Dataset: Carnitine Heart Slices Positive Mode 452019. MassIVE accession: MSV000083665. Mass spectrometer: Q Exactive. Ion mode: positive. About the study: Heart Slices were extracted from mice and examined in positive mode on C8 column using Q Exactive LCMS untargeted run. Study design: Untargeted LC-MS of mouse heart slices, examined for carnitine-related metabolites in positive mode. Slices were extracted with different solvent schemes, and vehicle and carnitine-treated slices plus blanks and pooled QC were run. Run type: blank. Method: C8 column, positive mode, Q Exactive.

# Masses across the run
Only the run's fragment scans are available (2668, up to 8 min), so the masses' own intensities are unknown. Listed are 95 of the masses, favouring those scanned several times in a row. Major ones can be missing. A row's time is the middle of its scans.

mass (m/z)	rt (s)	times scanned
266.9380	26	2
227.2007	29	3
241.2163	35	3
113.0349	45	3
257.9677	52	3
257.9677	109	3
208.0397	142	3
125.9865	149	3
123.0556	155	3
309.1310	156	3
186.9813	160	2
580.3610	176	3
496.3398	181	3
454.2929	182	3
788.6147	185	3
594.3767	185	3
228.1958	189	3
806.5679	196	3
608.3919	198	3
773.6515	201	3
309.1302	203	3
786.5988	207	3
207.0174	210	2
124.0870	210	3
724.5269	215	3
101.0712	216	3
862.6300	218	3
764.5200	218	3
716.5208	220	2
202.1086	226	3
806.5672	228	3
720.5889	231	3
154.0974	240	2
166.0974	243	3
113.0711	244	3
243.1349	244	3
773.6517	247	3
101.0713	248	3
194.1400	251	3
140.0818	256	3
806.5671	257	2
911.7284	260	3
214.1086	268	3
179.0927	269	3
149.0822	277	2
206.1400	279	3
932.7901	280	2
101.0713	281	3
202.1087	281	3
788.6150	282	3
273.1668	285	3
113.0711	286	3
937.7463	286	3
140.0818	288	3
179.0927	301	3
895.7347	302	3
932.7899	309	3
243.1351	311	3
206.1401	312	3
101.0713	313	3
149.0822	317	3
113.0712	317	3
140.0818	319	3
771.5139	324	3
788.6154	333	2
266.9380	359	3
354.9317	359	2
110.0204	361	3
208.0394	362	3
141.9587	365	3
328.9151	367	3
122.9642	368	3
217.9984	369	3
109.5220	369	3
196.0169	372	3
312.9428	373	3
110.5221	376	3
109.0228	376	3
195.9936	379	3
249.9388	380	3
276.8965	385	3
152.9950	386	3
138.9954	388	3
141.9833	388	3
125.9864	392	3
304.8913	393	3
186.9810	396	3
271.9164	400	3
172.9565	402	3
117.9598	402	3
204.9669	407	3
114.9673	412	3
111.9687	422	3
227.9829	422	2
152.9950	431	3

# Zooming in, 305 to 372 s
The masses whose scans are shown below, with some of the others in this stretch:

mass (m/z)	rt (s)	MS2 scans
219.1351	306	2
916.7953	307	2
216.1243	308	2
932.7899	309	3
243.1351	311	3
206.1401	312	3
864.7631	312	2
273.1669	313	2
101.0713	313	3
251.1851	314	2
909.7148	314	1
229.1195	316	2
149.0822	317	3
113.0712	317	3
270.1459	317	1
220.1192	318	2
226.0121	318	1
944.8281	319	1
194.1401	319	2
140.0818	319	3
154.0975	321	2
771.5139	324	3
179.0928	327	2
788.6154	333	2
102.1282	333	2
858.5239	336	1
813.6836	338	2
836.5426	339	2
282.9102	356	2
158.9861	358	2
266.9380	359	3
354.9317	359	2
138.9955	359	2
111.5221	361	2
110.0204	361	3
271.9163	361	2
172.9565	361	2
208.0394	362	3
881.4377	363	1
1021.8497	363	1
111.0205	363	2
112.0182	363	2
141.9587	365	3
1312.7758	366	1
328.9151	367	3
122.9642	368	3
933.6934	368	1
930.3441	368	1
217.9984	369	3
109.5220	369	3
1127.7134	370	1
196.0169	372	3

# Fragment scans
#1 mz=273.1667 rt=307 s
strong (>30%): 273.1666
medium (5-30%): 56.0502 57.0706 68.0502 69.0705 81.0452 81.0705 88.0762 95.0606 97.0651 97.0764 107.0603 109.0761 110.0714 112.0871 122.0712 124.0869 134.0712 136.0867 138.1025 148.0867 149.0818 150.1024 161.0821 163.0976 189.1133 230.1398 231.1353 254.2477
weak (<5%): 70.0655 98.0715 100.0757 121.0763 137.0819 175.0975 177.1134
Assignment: Small ions: 150.1024 C8H12N3+, 148.0867 C8H10N3+, 138.1025 C7H12N3+, 136.0867 C7H10N3+, 134.0712 C7H8N3+, 124.0869 C6H10N3+, 122.0712 C6H8N3+, 112.0871 C5H10N3+, 110.0714 C5H8N3+, 109.0761 C6H9N2+, 107.0603 C6H7N2+, 98.0715 C4H8N3+, 81.0705 C6H9+, 70.0655 C4H8N+, 69.0705 C5H9+, 68.0502 C4H6N+, 57.0706 C4H9+, 56.0502 C3H6N+. Often a marker: 110.0714 (histidine immonium), 70.0655 (proline immonium); isomers are possible. No confident formula. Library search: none.

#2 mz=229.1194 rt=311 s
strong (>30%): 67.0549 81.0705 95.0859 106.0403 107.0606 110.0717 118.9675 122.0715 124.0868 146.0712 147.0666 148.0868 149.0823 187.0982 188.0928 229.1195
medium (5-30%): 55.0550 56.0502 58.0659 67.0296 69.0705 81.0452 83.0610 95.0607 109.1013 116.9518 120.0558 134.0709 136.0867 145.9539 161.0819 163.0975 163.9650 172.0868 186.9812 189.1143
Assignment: Ion formula probably C13H18NaO2+. Another ion of the same compound would help confirm this.

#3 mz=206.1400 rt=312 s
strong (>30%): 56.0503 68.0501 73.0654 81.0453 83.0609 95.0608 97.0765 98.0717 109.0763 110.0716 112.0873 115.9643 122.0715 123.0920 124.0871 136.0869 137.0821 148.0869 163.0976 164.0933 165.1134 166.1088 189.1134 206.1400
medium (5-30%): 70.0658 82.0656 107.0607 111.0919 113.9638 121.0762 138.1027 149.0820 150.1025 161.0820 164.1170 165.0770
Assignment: Ion formula probably C10H16N5+. This scan alone may not settle the call. Estimated probability 0.90.
Peak assignments:
56.0503 C3H6N+ loss of C7H10N4
68.0501 C4H6N+ loss of C6H10N4
70.0658 C4H8N+ loss of C6H8N4
81.0453 C4H5N2+ loss of C6H11N3
82.0656 C5H8N+ loss of C5H8N4
83.0609 C4H7N2+ loss of C6H9N3
95.0608 C5H7N2+ loss of C5H9N3
97.0765 C5H9N2+ loss of C5H7N3
98.0717 C4H8N3+ loss of C6H8N2
107.0607 C6H7N2+ loss of C4H9N3
109.0763 C6H9N2+ loss of C4H7N3
110.0716 C5H8N3+ loss of C5H8N2
111.0919 C6H11N2+ loss of C4H5N3
112.0873 C5H10N3+ loss of C5H6N2
121.0762 C7H9N2+ loss of C3H7N3
122.0715 C6H8N3+ loss of C4H8N2
123.0920 C7H11N2+ loss of C3H5N3
124.0871 C6H10N3+ loss of C4H6N2
136.0869 C7H10N3+ loss of C3H6N2
137.0821 C6H9N4+ loss of C4H7N
138.1027 C7H12N3+ loss of C3H4N2
148.0869 C8H10N3+ loss of C2H6N2
149.0820 C7H9N4+ loss of C3H7N
150.1025 C8H12N3+ loss of C2H4N2
161.0820 C8H9N4+ loss of C2H7N
163.0976 C8H11N4+ loss of C2H5N
164.0933 C7H10N5+ loss of C3H6
165.1134 C8H13N4+ loss of C2H3N
166.1088 C7H12N5+ loss of C3H4
189.1134 C10H13N4+ loss of NH3
206.1400 C10H16N5+ (precursor)

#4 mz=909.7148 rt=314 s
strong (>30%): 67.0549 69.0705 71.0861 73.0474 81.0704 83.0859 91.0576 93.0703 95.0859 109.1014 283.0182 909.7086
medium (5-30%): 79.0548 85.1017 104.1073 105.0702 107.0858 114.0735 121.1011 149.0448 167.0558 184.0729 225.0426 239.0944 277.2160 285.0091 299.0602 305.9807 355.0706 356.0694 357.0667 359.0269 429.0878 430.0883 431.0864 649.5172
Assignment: Small ions: 121.1011 C9H13+, 109.1014 C8H13+, 107.0858 C8H11+, 105.0702 C8H9+, 104.1073 C5H14NO+, 95.0859 C7H11+, 93.0703 C7H9+, 85.1017 C6H13+, 83.0859 C6H11+, 81.0704 C6H9+, 79.0548 C6H7+, 71.0861 C5H11+, 69.0705 C5H9+, 67.0549 C5H7+. Often a marker: 104.1073 (choline); isomers are possible. No confident formula. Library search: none.

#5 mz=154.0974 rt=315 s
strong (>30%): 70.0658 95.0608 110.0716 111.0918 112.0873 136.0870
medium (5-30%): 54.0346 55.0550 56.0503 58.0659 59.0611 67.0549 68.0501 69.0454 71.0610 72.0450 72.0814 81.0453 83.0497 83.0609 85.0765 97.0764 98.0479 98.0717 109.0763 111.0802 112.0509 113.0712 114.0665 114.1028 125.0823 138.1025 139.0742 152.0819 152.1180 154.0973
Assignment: Tentatively N-Acetylhistamine, CC(=O)NCCc1c[nH]cn1 (C7H11N3O, [M+H]+). Estimated probability 0.59.
Structure candidates for C7H11N3O [M+H]+, most likely first:
59% N-Acetylhistamine, CC(=O)NCCc1c[nH]cn1
41% none of these
Peak assignments:
54.0346 C3H4N+ loss of C4H8N2O
55.0550 C4H7+ loss of C3H5N3O
56.0503 C3H6N+ loss of C4H6N2O
58.0659 C3H8N+ loss of C4H4N2O
59.0611 C2H7N2+ loss of C5H5NO
67.0549 C5H7+ loss of C2H5N3O
68.0501 C4H6N+ loss of C3H6N2O
69.0454 C3H5N2+ loss of C4H7NO
70.0658 C4H8N+ loss of C3H4N2O
71.0610 C3H7N2+ loss of C4H5NO
72.0450 C3H6NO+ loss of C4H6N2
72.0814 C4H10N+ loss of C3H2N2O
81.0453 C4H5N2+ loss of C3H7NO
83.0497 C5H7O+ loss of C2H5N3
83.0609 C4H7N2+ loss of C3H5NO
85.0765 C4H9N2+ loss of C3H3NO
95.0608 C5H7N2+ loss of C2H5NO
97.0764 C5H9N2+ loss of C2H3NO
98.0717 C4H8N3+ loss of C3H4O
109.0763 C6H9N2+ loss of CH3NO
110.0716 C5H8N3+ loss of C2H4O
111.0918 C6H11N2+ loss of HNCO
112.0509 C4H6N3O+ loss of C3H6
112.0873 C5H10N3+ loss of C2H2O
113.0712 C5H9N2O+ loss of C2H3N
114.0665 C4H8N3O+ loss of C3H4
136.0870 C7H10N3+ loss of H2O
154.0973 C7H12N3O+ (precursor)

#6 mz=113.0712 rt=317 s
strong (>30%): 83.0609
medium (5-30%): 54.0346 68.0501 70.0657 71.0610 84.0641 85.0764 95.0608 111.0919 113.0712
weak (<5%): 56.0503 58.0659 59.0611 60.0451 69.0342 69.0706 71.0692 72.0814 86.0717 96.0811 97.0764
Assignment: Likely formula C5H8N2O ([M+H]+, ion C5H9N2O+). Estimated probability 0.74.
Structure candidates for C5H8N2O [M+H]+, most likely first:
5% 2H-pyrimidin-1-ylmethanol, OCN1C=CC=NC1
5% 3-(2-oxoethylamino)propanenitrile, N#CCCNCC=O
90% none of these
Peak assignments:
54.0346 C3H4N+ loss of C2H5NO
60.0451 C2H6NO+ loss of C3H3N
68.0501 C4H6N+ loss of CH3NO
69.0342 C4H5O+ loss of CH4N2
70.0657 C4H8N+ loss of HNCO
71.0610 C3H7N2+ loss of C2H2O
83.0609 C4H7N2+ loss of CH2O
85.0764 C4H9N2+ loss of CO
95.0608 C5H7N2+ loss of H2O
113.0712 C5H9N2O+ (precursor)

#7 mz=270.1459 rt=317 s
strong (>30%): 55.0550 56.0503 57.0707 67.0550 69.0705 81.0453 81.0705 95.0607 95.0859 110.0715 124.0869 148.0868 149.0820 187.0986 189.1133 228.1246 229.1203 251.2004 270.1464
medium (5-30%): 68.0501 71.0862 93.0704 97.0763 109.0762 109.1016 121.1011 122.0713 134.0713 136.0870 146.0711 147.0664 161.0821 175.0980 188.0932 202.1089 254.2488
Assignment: Small ions: 148.0868 C8H10N3+, 136.0870 C7H10N3+, 134.0713 C7H8N3+, 124.0869 C6H10N3+, 122.0713 C6H8N3+, 121.1011 C9H13+, 110.0715 C5H8N3+, 109.1016 C8H13+, 109.0762 C6H9N2+, 97.0763 C5H9N2+, 95.0859 C7H11+, 95.0607 C5H7N2+, 93.0704 C7H9+, 81.0705 C6H9+, 81.0453 C4H5N2+, 71.0862 C5H11+, 69.0705 C5H9+, 68.0501 C4H6N+, 67.0550 C5H7+, 57.0707 C4H9+, 56.0503 C3H6N+, 55.0550 C4H7+. Often a marker: 110.0715 (histidine immonium); isomers are possible. Tentative formulas, best first: C13H16N7+, score 0.23. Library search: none.

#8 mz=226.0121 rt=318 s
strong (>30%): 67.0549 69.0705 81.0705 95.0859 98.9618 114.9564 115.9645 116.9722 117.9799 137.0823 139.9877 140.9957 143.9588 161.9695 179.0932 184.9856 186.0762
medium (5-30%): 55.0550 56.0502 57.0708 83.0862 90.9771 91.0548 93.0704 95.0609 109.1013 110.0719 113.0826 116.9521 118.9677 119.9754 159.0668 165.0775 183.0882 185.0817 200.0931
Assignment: Reads as inorganic or metal-containing ion. This scan alone may not settle the call. Estimated probability 0.78.

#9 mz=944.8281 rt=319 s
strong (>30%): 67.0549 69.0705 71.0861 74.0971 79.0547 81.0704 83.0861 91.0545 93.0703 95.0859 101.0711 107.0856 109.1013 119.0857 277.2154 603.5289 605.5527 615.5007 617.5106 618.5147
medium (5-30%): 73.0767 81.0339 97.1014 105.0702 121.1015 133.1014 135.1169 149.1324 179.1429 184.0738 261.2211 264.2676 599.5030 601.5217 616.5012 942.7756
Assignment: Small ions: 149.1324 C11H17+, 135.1169 C10H15+, 133.1014 C10H13+, 121.1015 C9H13+, 119.0857 C9H11+, 109.1013 C8H13+, 107.0856 C8H11+, 105.0702 C8H9+, 101.0711 C4H9N2O+, 97.1014 C7H13+, 95.0859 C7H11+, 93.0703 C7H9+, 91.0545 C7H7+, 83.0861 C6H11+, 81.0704 C6H9+, 81.0339 C5H5O+, 79.0547 C6H7+, 74.0971 C4H12N+, 73.0767 C3H9N2+, 71.0861 C5H11+, 69.0705 C5H9+, 67.0549 C5H7+. Often a marker: 91.0545 (benzyl or tropylium); isomers are possible. No confident formula. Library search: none.

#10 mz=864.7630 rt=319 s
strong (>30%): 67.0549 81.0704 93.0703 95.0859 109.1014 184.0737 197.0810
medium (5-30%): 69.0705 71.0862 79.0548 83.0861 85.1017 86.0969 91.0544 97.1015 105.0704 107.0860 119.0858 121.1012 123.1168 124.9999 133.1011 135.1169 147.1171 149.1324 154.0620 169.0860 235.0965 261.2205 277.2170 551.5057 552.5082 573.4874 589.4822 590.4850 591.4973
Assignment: Small ions: 149.1324 C11H17+, 147.1171 C11H15+, 135.1169 C10H15+, 133.1011 C10H13+, 123.1168 C9H15+, 121.1012 C9H13+, 119.0858 C9H11+, 109.1014 C8H13+, 107.0860 C8H11+, 105.0704 C8H9+, 97.1015 C7H13+, 95.0859 C7H11+, 93.0703 C7H9+, 91.0544 C7H7+, 86.0969 C5H12N+, 85.1017 C6H13+, 83.0861 C6H11+, 81.0704 C6H9+, 79.0548 C6H7+, 71.0862 C5H11+, 69.0705 C5H9+, 67.0549 C5H7+. Often a marker: 91.0544 (benzyl or tropylium); isomers are possible. No confident formula. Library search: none.

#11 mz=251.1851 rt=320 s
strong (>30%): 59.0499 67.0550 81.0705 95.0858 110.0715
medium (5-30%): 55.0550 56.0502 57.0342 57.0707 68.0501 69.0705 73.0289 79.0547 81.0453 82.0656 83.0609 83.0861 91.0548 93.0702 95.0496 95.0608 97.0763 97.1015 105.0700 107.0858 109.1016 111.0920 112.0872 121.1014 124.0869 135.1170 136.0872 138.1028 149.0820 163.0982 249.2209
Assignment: Ion formula C12H27O5+; adduct and structure open. This scan alone may not settle the call. Estimated probability 0.90.
Peak assignments:
55.0550 C4H7+
57.0342 C3H5O+
57.0707 C4H9+ loss of C8H18O5
59.0499 C3H7O+ loss of C9H20O4
67.0550 C5H7+
69.0705 C5H9+
73.0289 C3H5O2+
79.0547 C6H7+
81.0705 C6H9+
83.0861 C6H11+
91.0548 C7H7+
93.0702 C7H9+
95.0496 C6H7O+
95.0858 C7H11+
97.1015 C7H13+
105.0700 C8H9+
107.0858 C8H11+
109.1016 C8H13+
121.1014 C9H13+
135.1170 C10H15+
149.0820 C6H13O4+ loss of C6H14O

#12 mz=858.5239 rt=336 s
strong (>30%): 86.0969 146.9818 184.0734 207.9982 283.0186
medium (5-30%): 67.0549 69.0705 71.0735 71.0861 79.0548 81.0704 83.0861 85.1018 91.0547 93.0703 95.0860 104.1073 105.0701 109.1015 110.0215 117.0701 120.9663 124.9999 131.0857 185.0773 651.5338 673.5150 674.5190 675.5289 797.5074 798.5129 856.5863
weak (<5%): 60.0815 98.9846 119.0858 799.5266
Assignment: Ion formula C46H78NNaO10P+; adduct and structure open. Another ion of the same compound would help confirm this. Estimated probability 0.90.
Peak assignments:
60.0815 C3H10N+
67.0549 C5H7+
69.0705 C5H9+
71.0861 C5H11+
79.0548 C6H7+
81.0704 C6H9+
83.0861 C6H11+
85.1018 C6H13+
86.0969 C5H12N+
91.0547 C7H7+
93.0703 C7H9+
95.0860 C7H11+
104.1073 C5H14NO+
105.0701 C8H9+
109.1015 C8H13+
110.0215 C3H5NNaO2+
117.0701 C9H9+
119.0858 C9H11+
131.0857 C10H11+
146.9818 C2H5NaO4P+
207.9982 C3H8NNaO6P+
799.5266 C45H77NaO8P+ loss of CHNO2

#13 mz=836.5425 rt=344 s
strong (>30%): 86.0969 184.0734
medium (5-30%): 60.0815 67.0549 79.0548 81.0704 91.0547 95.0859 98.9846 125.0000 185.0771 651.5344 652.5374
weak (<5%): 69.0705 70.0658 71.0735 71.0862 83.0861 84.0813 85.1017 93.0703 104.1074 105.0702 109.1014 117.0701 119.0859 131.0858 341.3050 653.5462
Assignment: Likely the lipid PS 40:6 (C46H78NO10P, [M+H]+). This scan alone may not settle the call. Estimated probability 0.76.
Peak assignments:
60.0815 C3H10N+
67.0549 C5H7+
71.0862 C5H11+
79.0548 C6H7+
81.0704 C6H9+
86.0969 C5H12N+
91.0547 C7H7+
93.0703 C7H9+
95.0859 C7H11+
98.9846 H4O4P+
104.1074 C5H14NO+
105.0702 C8H9+
125.0000 C2H6O4P+
184.0734 C5H15NO4P+

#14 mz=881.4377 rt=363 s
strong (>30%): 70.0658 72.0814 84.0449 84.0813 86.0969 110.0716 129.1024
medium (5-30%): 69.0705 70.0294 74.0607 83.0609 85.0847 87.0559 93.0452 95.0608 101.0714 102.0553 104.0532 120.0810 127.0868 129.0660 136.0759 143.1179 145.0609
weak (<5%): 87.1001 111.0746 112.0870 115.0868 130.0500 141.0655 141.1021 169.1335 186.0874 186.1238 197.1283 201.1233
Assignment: Small ions: 145.0609 C5H9N2O3+, 129.0660 C5H9N2O2+, 120.0810 C8H10N+, 110.0716 C5H8N3+, 102.0553 C4H8NO2+, 101.0714 C4H9N2O+, 95.0608 C5H7N2+, 93.0452 C5H5N2+, 87.0559 C3H7N2O+, 86.0969 C5H12N+, 84.0813 C5H10N+, 84.0449 C4H6NO+, 83.0609 C4H7N2+, 74.0607 C3H8NO+, 72.0814 C4H10N+, 70.0658 C4H8N+, 70.0294 C3H4NO+, 69.0705 C5H9+. Often a marker: 120.0810 (phenylalanine immonium), 110.0716 (histidine immonium), 86.0969 (leucine or isoleucine immonium); isomers are possible. No confident formula. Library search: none.

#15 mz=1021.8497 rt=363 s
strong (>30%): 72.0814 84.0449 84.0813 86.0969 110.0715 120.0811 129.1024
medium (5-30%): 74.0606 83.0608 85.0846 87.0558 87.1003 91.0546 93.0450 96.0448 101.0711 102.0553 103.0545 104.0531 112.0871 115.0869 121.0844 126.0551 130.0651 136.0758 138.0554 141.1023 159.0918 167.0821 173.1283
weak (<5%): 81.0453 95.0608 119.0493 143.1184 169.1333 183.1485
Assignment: Small ions: 167.0821 C8H11N2O2+, 159.0918 C10H11N2+, 138.0554 C7H8NO2+, 130.0651 C9H8N+, 120.0811 C8H10N+, 115.0869 C5H11N2O+, 112.0871 C5H10N3+, 110.0715 C5H8N3+, 103.0545 C8H7+, 102.0553 C4H8NO2+, 101.0711 C4H9N2O+, 96.0448 C5H6NO+, 93.0450 C5H5N2+, 91.0546 C7H7+, 87.0558 C3H7N2O+, 86.0969 C5H12N+, 84.0813 C5H10N+, 84.0449 C4H6NO+, 83.0608 C4H7N2+, 74.0606 C3H8NO+, 72.0814 C4H10N+. Often a marker: 120.0811 (phenylalanine immonium), 110.0715 (histidine immonium), 86.0969 (leucine or isoleucine immonium); isomers are possible. No confident formula. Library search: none.

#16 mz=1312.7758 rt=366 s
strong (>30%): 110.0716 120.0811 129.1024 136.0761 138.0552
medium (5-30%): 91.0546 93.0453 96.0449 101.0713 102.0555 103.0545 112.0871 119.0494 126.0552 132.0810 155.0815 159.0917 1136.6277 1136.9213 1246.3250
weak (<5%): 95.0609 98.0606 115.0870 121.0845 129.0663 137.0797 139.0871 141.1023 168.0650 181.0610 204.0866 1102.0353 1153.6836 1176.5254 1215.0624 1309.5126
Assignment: Ion formula probably C66H102N15O13+. Estimated probability 0.57.
Peak assignments:
91.0546 C7H7+
93.0453 C5H5N2+
95.0609 C5H7N2+
96.0449 C5H6NO+
98.0606 C5H8NO+
101.0713 C4H9N2O+
102.0555 C4H8NO2+
103.0545 C8H7+
110.0716 C5H8N3+
112.0871 C5H10N3+
115.0870 C5H11N2O+
119.0494 C8H7O+
120.0811 C8H10N+
126.0552 C6H8NO2+
129.1024 C6H13N2O+
132.0810 C9H10N+
136.0761 C8H10NO+
138.0552 C7H8NO2+
139.0871 C7H11N2O+
155.0815 C7H11N2O2+
159.0917 C10H11N2+
181.0610 C8H9N2O3+
204.0866 C8H14NO5+

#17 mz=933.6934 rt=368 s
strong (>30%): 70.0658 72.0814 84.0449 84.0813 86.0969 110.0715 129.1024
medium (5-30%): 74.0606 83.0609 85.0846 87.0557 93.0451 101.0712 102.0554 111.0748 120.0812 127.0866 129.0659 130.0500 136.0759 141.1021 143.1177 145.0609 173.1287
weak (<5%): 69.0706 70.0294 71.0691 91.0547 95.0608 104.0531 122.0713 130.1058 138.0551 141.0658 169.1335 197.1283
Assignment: Small ions: 145.0609 C5H9N2O3+, 130.0500 C5H8NO3+, 129.0659 C5H9N2O2+, 120.0812 C8H10N+, 110.0715 C5H8N3+, 102.0554 C4H8NO2+, 101.0712 C4H9N2O+, 93.0451 C5H5N2+, 87.0557 C3H7N2O+, 86.0969 C5H12N+, 84.0813 C5H10N+, 84.0449 C4H6NO+, 83.0609 C4H7N2+, 74.0606 C3H8NO+, 72.0814 C4H10N+, 70.0658 C4H8N+. Often a marker: 110.0715 (histidine immonium), 86.0969 (leucine or isoleucine immonium), 84.0813 (lysine or pipecolate immonium); isomers are possible. No confident formula. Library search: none.

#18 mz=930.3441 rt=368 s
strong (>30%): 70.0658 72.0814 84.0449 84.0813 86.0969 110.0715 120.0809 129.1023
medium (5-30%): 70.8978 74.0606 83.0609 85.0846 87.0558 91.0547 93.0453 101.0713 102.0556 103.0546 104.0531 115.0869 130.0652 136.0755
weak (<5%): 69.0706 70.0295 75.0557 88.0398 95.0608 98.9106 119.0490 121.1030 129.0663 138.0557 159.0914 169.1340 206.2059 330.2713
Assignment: Small ions: 130.0652 C9H8N+, 120.0809 C8H10N+, 115.0869 C5H11N2O+, 110.0715 C5H8N3+, 103.0546 C8H7+, 102.0556 C4H8NO2+, 101.0713 C4H9N2O+, 93.0453 C5H5N2+, 91.0547 C7H7+, 87.0558 C3H7N2O+, 86.0969 C5H12N+, 84.0813 C5H10N+, 84.0449 C4H6NO+, 83.0609 C4H7N2+, 74.0606 C3H8NO+, 72.0814 C4H10N+, 70.0658 C4H8N+. Often a marker: 120.0809 (phenylalanine immonium), 110.0715 (histidine immonium), 86.0969 (leucine or isoleucine immonium); isomers are possible. No confident formula. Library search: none.

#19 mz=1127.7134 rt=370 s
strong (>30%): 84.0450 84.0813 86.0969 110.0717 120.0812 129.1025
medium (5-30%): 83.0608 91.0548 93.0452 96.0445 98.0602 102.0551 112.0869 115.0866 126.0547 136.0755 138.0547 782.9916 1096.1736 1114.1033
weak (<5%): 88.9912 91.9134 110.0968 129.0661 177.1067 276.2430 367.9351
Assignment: Small ions: 129.1025 C6H13N2O+, 120.0812 C8H10N+, 115.0866 C5H11N2O+, 112.0869 C5H10N3+, 110.0717 C5H8N3+, 102.0551 C4H8NO2+, 98.0602 C5H8NO+, 93.0452 C5H5N2+, 91.0548 C7H7+, 86.0969 C5H12N+, 84.0813 C5H10N+, 84.0450 C4H6NO+, 83.0608 C4H7N2+. Often a marker: 120.0812 (phenylalanine immonium), 110.0717 (histidine immonium), 86.0969 (leucine or isoleucine immonium); isomers are possible. No confident formula. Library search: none.

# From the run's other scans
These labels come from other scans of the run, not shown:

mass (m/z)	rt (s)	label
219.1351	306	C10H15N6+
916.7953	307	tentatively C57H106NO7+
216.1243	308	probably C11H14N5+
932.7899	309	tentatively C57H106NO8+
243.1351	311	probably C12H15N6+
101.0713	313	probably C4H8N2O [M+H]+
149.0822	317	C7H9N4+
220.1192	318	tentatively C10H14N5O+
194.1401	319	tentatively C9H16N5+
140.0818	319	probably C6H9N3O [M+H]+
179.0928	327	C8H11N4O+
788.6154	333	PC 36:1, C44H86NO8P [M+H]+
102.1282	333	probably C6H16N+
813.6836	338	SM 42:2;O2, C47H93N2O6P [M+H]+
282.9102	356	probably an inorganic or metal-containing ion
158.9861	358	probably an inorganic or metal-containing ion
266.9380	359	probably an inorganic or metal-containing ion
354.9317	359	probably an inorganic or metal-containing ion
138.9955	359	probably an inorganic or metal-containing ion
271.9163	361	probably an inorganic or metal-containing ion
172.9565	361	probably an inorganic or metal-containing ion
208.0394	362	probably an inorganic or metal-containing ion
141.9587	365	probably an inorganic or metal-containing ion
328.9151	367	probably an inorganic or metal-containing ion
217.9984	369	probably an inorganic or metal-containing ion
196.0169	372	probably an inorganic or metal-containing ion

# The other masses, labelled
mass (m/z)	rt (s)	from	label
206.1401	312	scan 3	tentatively C10H16N5+
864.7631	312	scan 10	no label
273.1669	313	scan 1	no label
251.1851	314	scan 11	probably C12H27O5+
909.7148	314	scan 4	no label
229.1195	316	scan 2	tentatively C13H18NaO2+
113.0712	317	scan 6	probably C5H8N2O [M+H]+
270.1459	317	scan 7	no label
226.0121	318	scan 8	probably an inorganic or metal-containing ion
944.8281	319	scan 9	no label
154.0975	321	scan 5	tentatively N-Acetylhistamine, C7H11N3O [M+H]+
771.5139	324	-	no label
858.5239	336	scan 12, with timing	probably [M+Na]+ of the molecule that gives 836.5426 (likely PS 40:6)
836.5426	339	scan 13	likely PS 40:6, C46H78NO10P [M+H]+
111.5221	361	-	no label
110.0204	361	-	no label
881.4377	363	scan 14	no label
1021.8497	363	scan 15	no label
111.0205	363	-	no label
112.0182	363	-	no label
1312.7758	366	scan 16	tentatively C66H102N15O13+
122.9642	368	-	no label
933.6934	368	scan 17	no label
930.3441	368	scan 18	no label
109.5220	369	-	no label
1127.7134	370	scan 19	no label

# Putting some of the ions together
- At 339 s, 2 masses probably come from one molecule, likely PS 40:6 (C46H78NO10P): 836.5426 [M+H]+ and 858.5239 [M+Na]+.